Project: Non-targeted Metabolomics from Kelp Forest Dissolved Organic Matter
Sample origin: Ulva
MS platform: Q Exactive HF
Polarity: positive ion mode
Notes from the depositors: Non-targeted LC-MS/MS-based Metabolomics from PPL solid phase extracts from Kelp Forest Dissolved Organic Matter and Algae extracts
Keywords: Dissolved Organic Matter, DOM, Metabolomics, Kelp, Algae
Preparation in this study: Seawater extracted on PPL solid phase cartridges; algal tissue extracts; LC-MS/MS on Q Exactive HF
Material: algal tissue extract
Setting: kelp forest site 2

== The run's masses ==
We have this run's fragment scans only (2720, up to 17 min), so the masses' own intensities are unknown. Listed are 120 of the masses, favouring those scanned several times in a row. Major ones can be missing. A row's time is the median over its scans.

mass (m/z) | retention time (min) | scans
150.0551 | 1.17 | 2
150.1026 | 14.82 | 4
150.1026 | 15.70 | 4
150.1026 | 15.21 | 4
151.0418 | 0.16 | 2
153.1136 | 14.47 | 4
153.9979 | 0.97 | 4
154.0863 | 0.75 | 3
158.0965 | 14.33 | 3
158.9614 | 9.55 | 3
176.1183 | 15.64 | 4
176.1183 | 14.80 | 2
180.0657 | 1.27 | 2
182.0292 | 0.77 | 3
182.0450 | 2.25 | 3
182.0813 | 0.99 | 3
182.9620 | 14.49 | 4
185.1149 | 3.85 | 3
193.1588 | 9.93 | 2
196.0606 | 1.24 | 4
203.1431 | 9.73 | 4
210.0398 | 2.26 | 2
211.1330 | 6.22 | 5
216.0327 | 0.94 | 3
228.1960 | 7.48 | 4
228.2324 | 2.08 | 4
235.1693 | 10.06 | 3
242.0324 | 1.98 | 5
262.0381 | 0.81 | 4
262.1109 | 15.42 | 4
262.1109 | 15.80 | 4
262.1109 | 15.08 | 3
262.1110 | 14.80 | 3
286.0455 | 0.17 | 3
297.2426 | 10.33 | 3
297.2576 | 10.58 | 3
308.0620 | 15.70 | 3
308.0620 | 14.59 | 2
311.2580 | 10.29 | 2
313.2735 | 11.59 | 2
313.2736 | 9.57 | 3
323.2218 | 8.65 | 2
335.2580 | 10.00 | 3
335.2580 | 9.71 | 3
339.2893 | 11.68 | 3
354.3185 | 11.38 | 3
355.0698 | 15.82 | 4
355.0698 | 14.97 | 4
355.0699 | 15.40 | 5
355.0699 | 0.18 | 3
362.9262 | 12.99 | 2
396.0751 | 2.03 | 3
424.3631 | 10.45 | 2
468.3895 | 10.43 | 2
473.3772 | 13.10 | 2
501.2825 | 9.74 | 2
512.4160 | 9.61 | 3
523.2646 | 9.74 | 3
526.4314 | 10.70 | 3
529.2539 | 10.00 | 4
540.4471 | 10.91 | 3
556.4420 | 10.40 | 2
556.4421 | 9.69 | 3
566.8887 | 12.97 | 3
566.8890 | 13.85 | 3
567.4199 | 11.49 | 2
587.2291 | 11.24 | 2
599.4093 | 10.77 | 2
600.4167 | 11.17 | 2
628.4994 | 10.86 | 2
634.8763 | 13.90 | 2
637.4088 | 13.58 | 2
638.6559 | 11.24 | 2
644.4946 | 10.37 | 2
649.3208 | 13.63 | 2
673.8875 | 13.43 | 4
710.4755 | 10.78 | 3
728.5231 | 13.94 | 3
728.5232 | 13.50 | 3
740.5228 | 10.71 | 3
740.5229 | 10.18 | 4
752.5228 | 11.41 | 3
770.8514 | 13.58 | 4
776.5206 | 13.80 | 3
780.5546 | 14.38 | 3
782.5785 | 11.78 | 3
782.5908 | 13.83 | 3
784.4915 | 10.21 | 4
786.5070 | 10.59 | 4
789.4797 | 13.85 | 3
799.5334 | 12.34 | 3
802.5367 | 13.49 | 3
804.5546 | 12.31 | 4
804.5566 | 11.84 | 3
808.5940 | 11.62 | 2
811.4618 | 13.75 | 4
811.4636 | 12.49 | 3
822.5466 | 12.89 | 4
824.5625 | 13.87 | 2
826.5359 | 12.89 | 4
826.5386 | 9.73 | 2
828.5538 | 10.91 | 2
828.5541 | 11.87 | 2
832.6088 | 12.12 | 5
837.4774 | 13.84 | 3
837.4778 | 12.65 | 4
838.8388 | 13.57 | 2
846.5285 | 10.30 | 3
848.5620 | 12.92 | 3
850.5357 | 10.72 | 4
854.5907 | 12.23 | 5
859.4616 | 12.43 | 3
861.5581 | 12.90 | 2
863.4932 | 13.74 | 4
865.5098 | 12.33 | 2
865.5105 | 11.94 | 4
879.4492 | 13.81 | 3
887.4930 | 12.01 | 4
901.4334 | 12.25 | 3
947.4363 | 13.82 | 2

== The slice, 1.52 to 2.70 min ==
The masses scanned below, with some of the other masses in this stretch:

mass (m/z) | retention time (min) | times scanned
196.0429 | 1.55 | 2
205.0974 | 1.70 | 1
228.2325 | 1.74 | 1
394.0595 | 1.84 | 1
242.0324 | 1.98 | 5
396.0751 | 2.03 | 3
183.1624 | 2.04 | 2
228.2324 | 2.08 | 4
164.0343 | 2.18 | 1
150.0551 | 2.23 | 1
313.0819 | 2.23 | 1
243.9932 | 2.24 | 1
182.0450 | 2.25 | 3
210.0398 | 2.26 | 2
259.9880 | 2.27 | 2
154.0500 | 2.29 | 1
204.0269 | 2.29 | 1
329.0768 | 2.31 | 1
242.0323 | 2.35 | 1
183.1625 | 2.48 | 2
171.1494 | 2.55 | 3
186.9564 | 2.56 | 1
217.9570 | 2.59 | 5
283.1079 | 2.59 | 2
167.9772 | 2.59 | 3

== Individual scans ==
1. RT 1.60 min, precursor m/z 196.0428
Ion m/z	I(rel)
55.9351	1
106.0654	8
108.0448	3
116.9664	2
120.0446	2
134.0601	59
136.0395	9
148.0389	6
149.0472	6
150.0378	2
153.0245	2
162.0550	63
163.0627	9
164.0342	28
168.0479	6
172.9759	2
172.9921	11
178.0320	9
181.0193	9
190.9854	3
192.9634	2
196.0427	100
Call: Probably not a sample metabolite as such: calcium adduct ion, CaC3H14N3O2S+. Estimated probability 0.51.

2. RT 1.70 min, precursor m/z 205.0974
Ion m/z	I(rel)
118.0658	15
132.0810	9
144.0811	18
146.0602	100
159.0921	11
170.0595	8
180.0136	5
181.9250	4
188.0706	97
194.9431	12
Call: [M+H]+, C11H12N2O2, NC(Cc1c[nH]c2ccccc12)C(=O)O, Tryptophan [level 2] Ambiguous: O=C(O)CNCc1c[nH]c2ccccc12 fits too.
Peak assignments:
  188.0706 = C11H10NO2+ (loss of NH3)
  159.0921 = C10H11N2+ (loss of CH2O2)
  146.0602 = C9H8NO+ (loss of C2H5NO)
  144.0811 = C10H10N+ (loss of CH3NO2)
  132.0810 = C9H10N+ (loss of C2H3NO2)
  118.0658 = C8H8N+ (loss of C3H5NO2)

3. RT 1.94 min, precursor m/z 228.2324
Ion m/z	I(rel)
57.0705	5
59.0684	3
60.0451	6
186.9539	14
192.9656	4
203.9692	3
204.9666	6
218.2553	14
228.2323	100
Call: Ion formula probably C14H30NO+.

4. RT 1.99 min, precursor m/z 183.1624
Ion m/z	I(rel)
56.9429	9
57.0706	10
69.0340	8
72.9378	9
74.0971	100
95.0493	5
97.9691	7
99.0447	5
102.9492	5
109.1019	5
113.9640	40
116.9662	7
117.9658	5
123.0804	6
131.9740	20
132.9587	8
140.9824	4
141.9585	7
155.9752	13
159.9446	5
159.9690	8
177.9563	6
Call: By mass alone: 74.0971 C4H12N+. No formula scored well. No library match.

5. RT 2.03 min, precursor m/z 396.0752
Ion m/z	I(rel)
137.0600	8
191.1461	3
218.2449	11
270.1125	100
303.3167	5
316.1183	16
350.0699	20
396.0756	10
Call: Neutral losses: CH2O2 to 350.0699, SO3 to 316.1183. No formula scored well. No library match.

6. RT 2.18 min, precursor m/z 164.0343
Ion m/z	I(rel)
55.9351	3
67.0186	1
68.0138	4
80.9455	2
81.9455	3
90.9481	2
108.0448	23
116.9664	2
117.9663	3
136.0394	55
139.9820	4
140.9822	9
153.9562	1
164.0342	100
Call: Ion formula C8H6NO3+; adduct and structure open. Estimated probability 0.99.
Peak assignments:
  164.0342 = C8H6NO3+ (precursor)
  136.0394 = C7H6NO2+ (loss of CO)
  108.0448 = C6H6NO+ (loss of C2O2)
  68.0138 = C3H2NO+ (loss of C5H4O2)
Candidates for C8H5NO3 [M+H]+, with the chance of each:
  6-hydroxy-1,3-benzoxazole-2-carbaldehyde, O=Cc1nc2ccc(O)cc2o1, p=12%
  5-hydroxy-1,3-benzoxazole-2-carbaldehyde, O=Cc1nc2cc(O)ccc2o1, p=12%
  not listed, p=76%

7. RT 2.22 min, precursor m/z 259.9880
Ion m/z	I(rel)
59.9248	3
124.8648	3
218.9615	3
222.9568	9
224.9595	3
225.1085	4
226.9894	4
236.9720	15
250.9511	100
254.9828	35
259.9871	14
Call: Likely inorganic or metal-containing ion. Estimated probability 0.80.

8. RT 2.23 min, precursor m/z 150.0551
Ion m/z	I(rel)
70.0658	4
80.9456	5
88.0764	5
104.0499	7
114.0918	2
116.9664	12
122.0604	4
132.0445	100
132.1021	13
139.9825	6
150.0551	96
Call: Ion formula C8H8NO2+; adduct and structure open. Another ion of the same compound would help confirm this. Estimated probability 0.95.
Peak assignments:
  150.0551 = C8H8NO2+ (precursor)
  132.0445 = C8H6NO+ (loss of H2O)
  122.0604 = C7H8NO+ (loss of CO)
  104.0499 = C7H6N+ (loss of CH2O2)

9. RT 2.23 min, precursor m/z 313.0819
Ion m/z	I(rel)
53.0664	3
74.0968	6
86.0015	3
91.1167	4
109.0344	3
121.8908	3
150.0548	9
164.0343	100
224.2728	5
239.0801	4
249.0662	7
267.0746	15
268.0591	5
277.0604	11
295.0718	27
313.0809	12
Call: Ion C16H13N2O5+, likely [M+H]+ of C16H12N2O5; structure open. Estimated probability 0.81.
Peak assignments:
  313.0809 = C16H13N2O5+ (precursor)
  295.0718 = C16H11N2O4+ (loss of H2O)
  249.0662 = C15H9N2O2+ (loss of CH2O2 + H2O)
  164.0343 = C8H6NO3+
  150.0548 = C8H8NO2+

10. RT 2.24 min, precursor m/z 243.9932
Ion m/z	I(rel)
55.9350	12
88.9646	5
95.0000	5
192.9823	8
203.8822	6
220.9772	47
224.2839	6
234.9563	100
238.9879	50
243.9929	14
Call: Likely inorganic or metal-containing ion. Estimated probability 0.65.

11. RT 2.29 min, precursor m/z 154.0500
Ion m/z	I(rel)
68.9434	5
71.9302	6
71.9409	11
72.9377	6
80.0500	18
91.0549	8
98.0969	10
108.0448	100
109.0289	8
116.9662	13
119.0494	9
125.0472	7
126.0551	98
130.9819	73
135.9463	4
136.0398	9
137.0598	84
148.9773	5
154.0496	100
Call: Ion C7H8NO3+, likely [M+H]+ of C7H7NO3; structure open. Estimated probability 0.97.
Peak assignments:
  154.0496 = C7H8NO3+ (precursor)
  136.0398 = C7H6NO2+ (loss of H2O)
  126.0551 = C6H8NO2+ (loss of CO)
  109.0289 = C6H5O2+ (loss of CH3NO)
  108.0448 = C6H6NO+ (loss of CH2O2)
  80.0500 = C5H6N+ (loss of C2H2O3)

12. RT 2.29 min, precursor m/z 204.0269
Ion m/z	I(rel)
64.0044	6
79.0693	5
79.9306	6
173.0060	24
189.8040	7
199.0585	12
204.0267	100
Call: Ion formula C8H7NNaO4+; adduct and structure open. Another ion of the same compound would help confirm this.

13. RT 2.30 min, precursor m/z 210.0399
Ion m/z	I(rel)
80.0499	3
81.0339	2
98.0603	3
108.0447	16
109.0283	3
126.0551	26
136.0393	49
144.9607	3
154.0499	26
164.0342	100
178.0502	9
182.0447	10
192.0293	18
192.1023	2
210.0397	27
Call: Ion C9H8NO5+, likely [M+H]+ of C9H7NO5; structure open. Estimated probability 0.72.
Peak assignments:
  210.0397 = C9H8NO5+ (precursor)
  192.0293 = C9H6NO4+ (loss of H2O)
  182.0447 = C8H8NO4+ (loss of CO)
  164.0342 = C8H6NO3+ (loss of CH2O2)
  154.0499 = C7H8NO3+ (loss of C2O2)
  136.0393 = C7H6NO2+ (loss of C2H2O3)
  126.0551 = C6H8NO2+ (loss of C3O3)
  108.0447 = C6H6NO+

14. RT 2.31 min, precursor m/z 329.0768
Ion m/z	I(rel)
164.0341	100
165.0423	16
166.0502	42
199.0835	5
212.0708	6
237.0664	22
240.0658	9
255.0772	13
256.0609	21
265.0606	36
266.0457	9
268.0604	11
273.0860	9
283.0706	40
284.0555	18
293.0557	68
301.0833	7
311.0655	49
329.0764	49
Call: Ion C16H13N2O6+, likely [M+H]+ of C16H12N2O6; structure open. Estimated probability 0.75.
Peak assignments:
  329.0764 = C16H13N2O6+ (precursor)
  301.0833 = C15H13N2O5+ (loss of CO)
  284.0555 = C15H10NO5+ (loss of CH3NO)
  266.0457 = C15H8NO4+ (loss of CH5NO2)
  256.0609 = C14H10NO4+ (loss of C2H3NO2)
  255.0772 = C14H11N2O3+ (loss of C2H2O3)
  240.0658 = C14H10NO3+ (loss of C2H3NO3)
  237.0664 = C14H9N2O2+ (loss of C2H4O4)
  212.0708 = C13H10NO2+
  166.0502 = C8H8NO3+
  165.0423 = C8H7NO3+•
  164.0341 = C8H6NO3+
Candidates for C16H12N2O6 [M+H]+, with the chance of each:
  Actinocin, Cc1c2oc3c(C)ccc(C(=O)O)c3nc-2c(C(=O)O)c(N)c1=O, p=13%
  O=C1c2c(ccc(O)c2O)CN1N1Cc2ccc(O)c(O)c2C1=O, p=3%
  not listed, p=84%

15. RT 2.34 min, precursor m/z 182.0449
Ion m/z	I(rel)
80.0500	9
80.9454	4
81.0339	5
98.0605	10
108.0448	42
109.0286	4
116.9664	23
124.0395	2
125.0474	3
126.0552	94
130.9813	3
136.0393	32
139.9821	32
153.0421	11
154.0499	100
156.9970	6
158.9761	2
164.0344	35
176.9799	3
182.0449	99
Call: Ion C8H8NO4+, likely [M+H]+ of C8H7NO4; structure open. Estimated probability 0.93.
Peak assignments:
  182.0449 = C8H8NO4+ (precursor)
  164.0344 = C8H6NO3+ (loss of H2O)
  154.0499 = C7H8NO3+ (loss of CO)
  153.0421 = C7H7NO3+•
  136.0393 = C7H6NO2+ (loss of CH2O2)
  126.0552 = C6H8NO2+ (loss of C2O2)
  109.0286 = C6H5O2+ (loss of C2H3NO2)
  108.0448 = C6H6NO+ (loss of C2H2O3)
  98.0605 = C5H8NO+ (loss of C3O3)
  81.0339 = C5H5O+
  80.0500 = C5H6N+

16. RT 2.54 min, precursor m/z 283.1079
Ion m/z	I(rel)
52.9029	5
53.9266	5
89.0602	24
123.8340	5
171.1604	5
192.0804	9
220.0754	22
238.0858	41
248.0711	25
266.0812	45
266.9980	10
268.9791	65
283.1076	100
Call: Neutral losses: NH3 to 266.0812, H2O + NH3 to 248.0711. By mass alone: 89.0602 C4H9O2+. No formula scored well. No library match.

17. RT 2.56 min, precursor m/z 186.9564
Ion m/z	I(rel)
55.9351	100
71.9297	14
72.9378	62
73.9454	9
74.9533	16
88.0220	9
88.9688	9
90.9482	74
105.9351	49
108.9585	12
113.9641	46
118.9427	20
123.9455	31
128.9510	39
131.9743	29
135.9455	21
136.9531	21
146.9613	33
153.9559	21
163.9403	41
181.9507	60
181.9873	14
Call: Likely inorganic or metal-containing ion. Estimated probability 0.80.

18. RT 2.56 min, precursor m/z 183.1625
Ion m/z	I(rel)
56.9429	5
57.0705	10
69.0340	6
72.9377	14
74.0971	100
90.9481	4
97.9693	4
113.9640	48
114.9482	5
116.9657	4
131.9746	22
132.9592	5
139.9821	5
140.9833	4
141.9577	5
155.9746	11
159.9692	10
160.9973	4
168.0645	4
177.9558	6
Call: By mass alone: 74.0971 C4H12N+. No formula scored well. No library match.

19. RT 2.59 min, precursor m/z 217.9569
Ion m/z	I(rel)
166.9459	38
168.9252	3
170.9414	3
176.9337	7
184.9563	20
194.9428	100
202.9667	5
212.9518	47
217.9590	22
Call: Likely inorganic or metal-containing ion. Estimated probability 0.80.

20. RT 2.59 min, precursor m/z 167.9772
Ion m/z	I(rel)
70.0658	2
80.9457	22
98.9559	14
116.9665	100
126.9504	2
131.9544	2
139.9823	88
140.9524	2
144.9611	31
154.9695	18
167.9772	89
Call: Likely inorganic or metal-containing ion. Estimated probability 0.80.

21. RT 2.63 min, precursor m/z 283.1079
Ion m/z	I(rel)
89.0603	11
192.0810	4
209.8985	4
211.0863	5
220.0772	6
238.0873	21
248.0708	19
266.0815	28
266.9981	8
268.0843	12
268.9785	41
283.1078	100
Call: Ion formula probably C16H15N2O3+. Estimated probability 0.75.
Peak assignments:
  283.1078 = C16H15N2O3+ (precursor)
  268.0843 = C15H12N2O3+•
  266.0815 = C16H12NO3+ (loss of NH3)
  248.0708 = C16H10NO2+ (loss of H2O + NH3)
  238.0873 = C15H12NO2+ (loss of CH3NO)
  220.0772 = C15H10NO+ (loss of CH5NO2)
  192.0810 = C14H10N+ (loss of C2H5NO3)

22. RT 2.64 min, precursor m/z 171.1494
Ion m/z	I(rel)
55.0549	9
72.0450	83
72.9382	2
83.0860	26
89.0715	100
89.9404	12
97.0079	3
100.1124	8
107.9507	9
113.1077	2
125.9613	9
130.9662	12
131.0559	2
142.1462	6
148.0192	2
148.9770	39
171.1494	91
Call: Ion C9H19N2O+, likely [M+H]+ of C9H18N2O; structure open. Estimated probability 0.88.
Peak assignments:
  171.1494 = C9H19N2O+ (precursor)
  100.1124 = C6H14N+ (loss of C3H5NO)
  89.0715 = C3H9N2O+ (loss of C6H10)
  83.0860 = C6H11+ (loss of C3H8N2O)
  72.0450 = C3H6NO+ (loss of C6H13N)
  55.0549 = C4H7+
Candidates for C9H18N2O [M+H]+, with the chance of each:
  3-Cyclohexyl-1,1-dimethylurea, CN(C)C(=O)NC1CCCCC1, p=38%
  not listed, p=62%

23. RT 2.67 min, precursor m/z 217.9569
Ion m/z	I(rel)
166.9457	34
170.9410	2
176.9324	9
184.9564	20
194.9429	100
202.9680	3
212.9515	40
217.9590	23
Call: Likely inorganic or metal-containing ion. Estimated probability 0.80.

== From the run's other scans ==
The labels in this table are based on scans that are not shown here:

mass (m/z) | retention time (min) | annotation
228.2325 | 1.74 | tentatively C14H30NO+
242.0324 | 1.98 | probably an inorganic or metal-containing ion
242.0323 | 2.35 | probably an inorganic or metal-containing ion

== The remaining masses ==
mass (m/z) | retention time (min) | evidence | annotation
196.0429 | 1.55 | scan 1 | probably a calcium adduct ion
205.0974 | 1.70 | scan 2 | putatively Tryptophan or an isomer, C11H12N2O2 [M+H]+
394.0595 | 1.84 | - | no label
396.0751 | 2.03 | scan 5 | no label
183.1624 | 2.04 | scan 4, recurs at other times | no label (perhaps background, or a peak's tail)
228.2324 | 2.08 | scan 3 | tentatively C14H30NO+
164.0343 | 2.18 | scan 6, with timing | probably [M+H-H2O]+ of the molecule that gives 182.0450 (C8H7NO4)
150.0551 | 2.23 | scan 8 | probably C8H8NO2+
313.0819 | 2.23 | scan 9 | probably C16H12N2O5 [M+H]+
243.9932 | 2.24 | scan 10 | probably an inorganic or metal-containing ion
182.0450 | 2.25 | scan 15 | probably C8H7NO4 [M+H]+
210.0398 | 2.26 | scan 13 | probably C9H7NO5 [M+H]+
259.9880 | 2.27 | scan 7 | probably an inorganic or metal-containing ion
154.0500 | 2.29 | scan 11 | probably C7H7NO3 [M+H]+
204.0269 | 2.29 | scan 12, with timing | probably [M+Na]+ of the molecule that gives 182.0450 (C8H7NO4)
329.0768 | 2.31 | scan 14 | probably C16H12N2O6 [M+H]+
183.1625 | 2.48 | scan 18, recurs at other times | no label (perhaps background, or a peak's tail)
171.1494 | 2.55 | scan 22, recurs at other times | probably C9H18N2O [M+H]+ (perhaps background, or a peak's tail)
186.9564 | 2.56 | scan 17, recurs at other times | probably an inorganic or metal-containing ion (perhaps background, or a peak's tail)
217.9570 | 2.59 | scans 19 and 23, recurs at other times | probably an inorganic or metal-containing ion (perhaps background, or a peak's tail)
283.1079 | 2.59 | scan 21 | tentatively C16H15N2O3+
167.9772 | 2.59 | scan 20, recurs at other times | probably an inorganic or metal-containing ion (perhaps background, or a peak's tail)

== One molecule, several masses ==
- At 2.25 min, 3 masses probably come from one molecule, C8H7NO4: 182.0450 [M+H]+, 204.0269 [M+Na]+ and 164.0343 [M+H-H2O]+.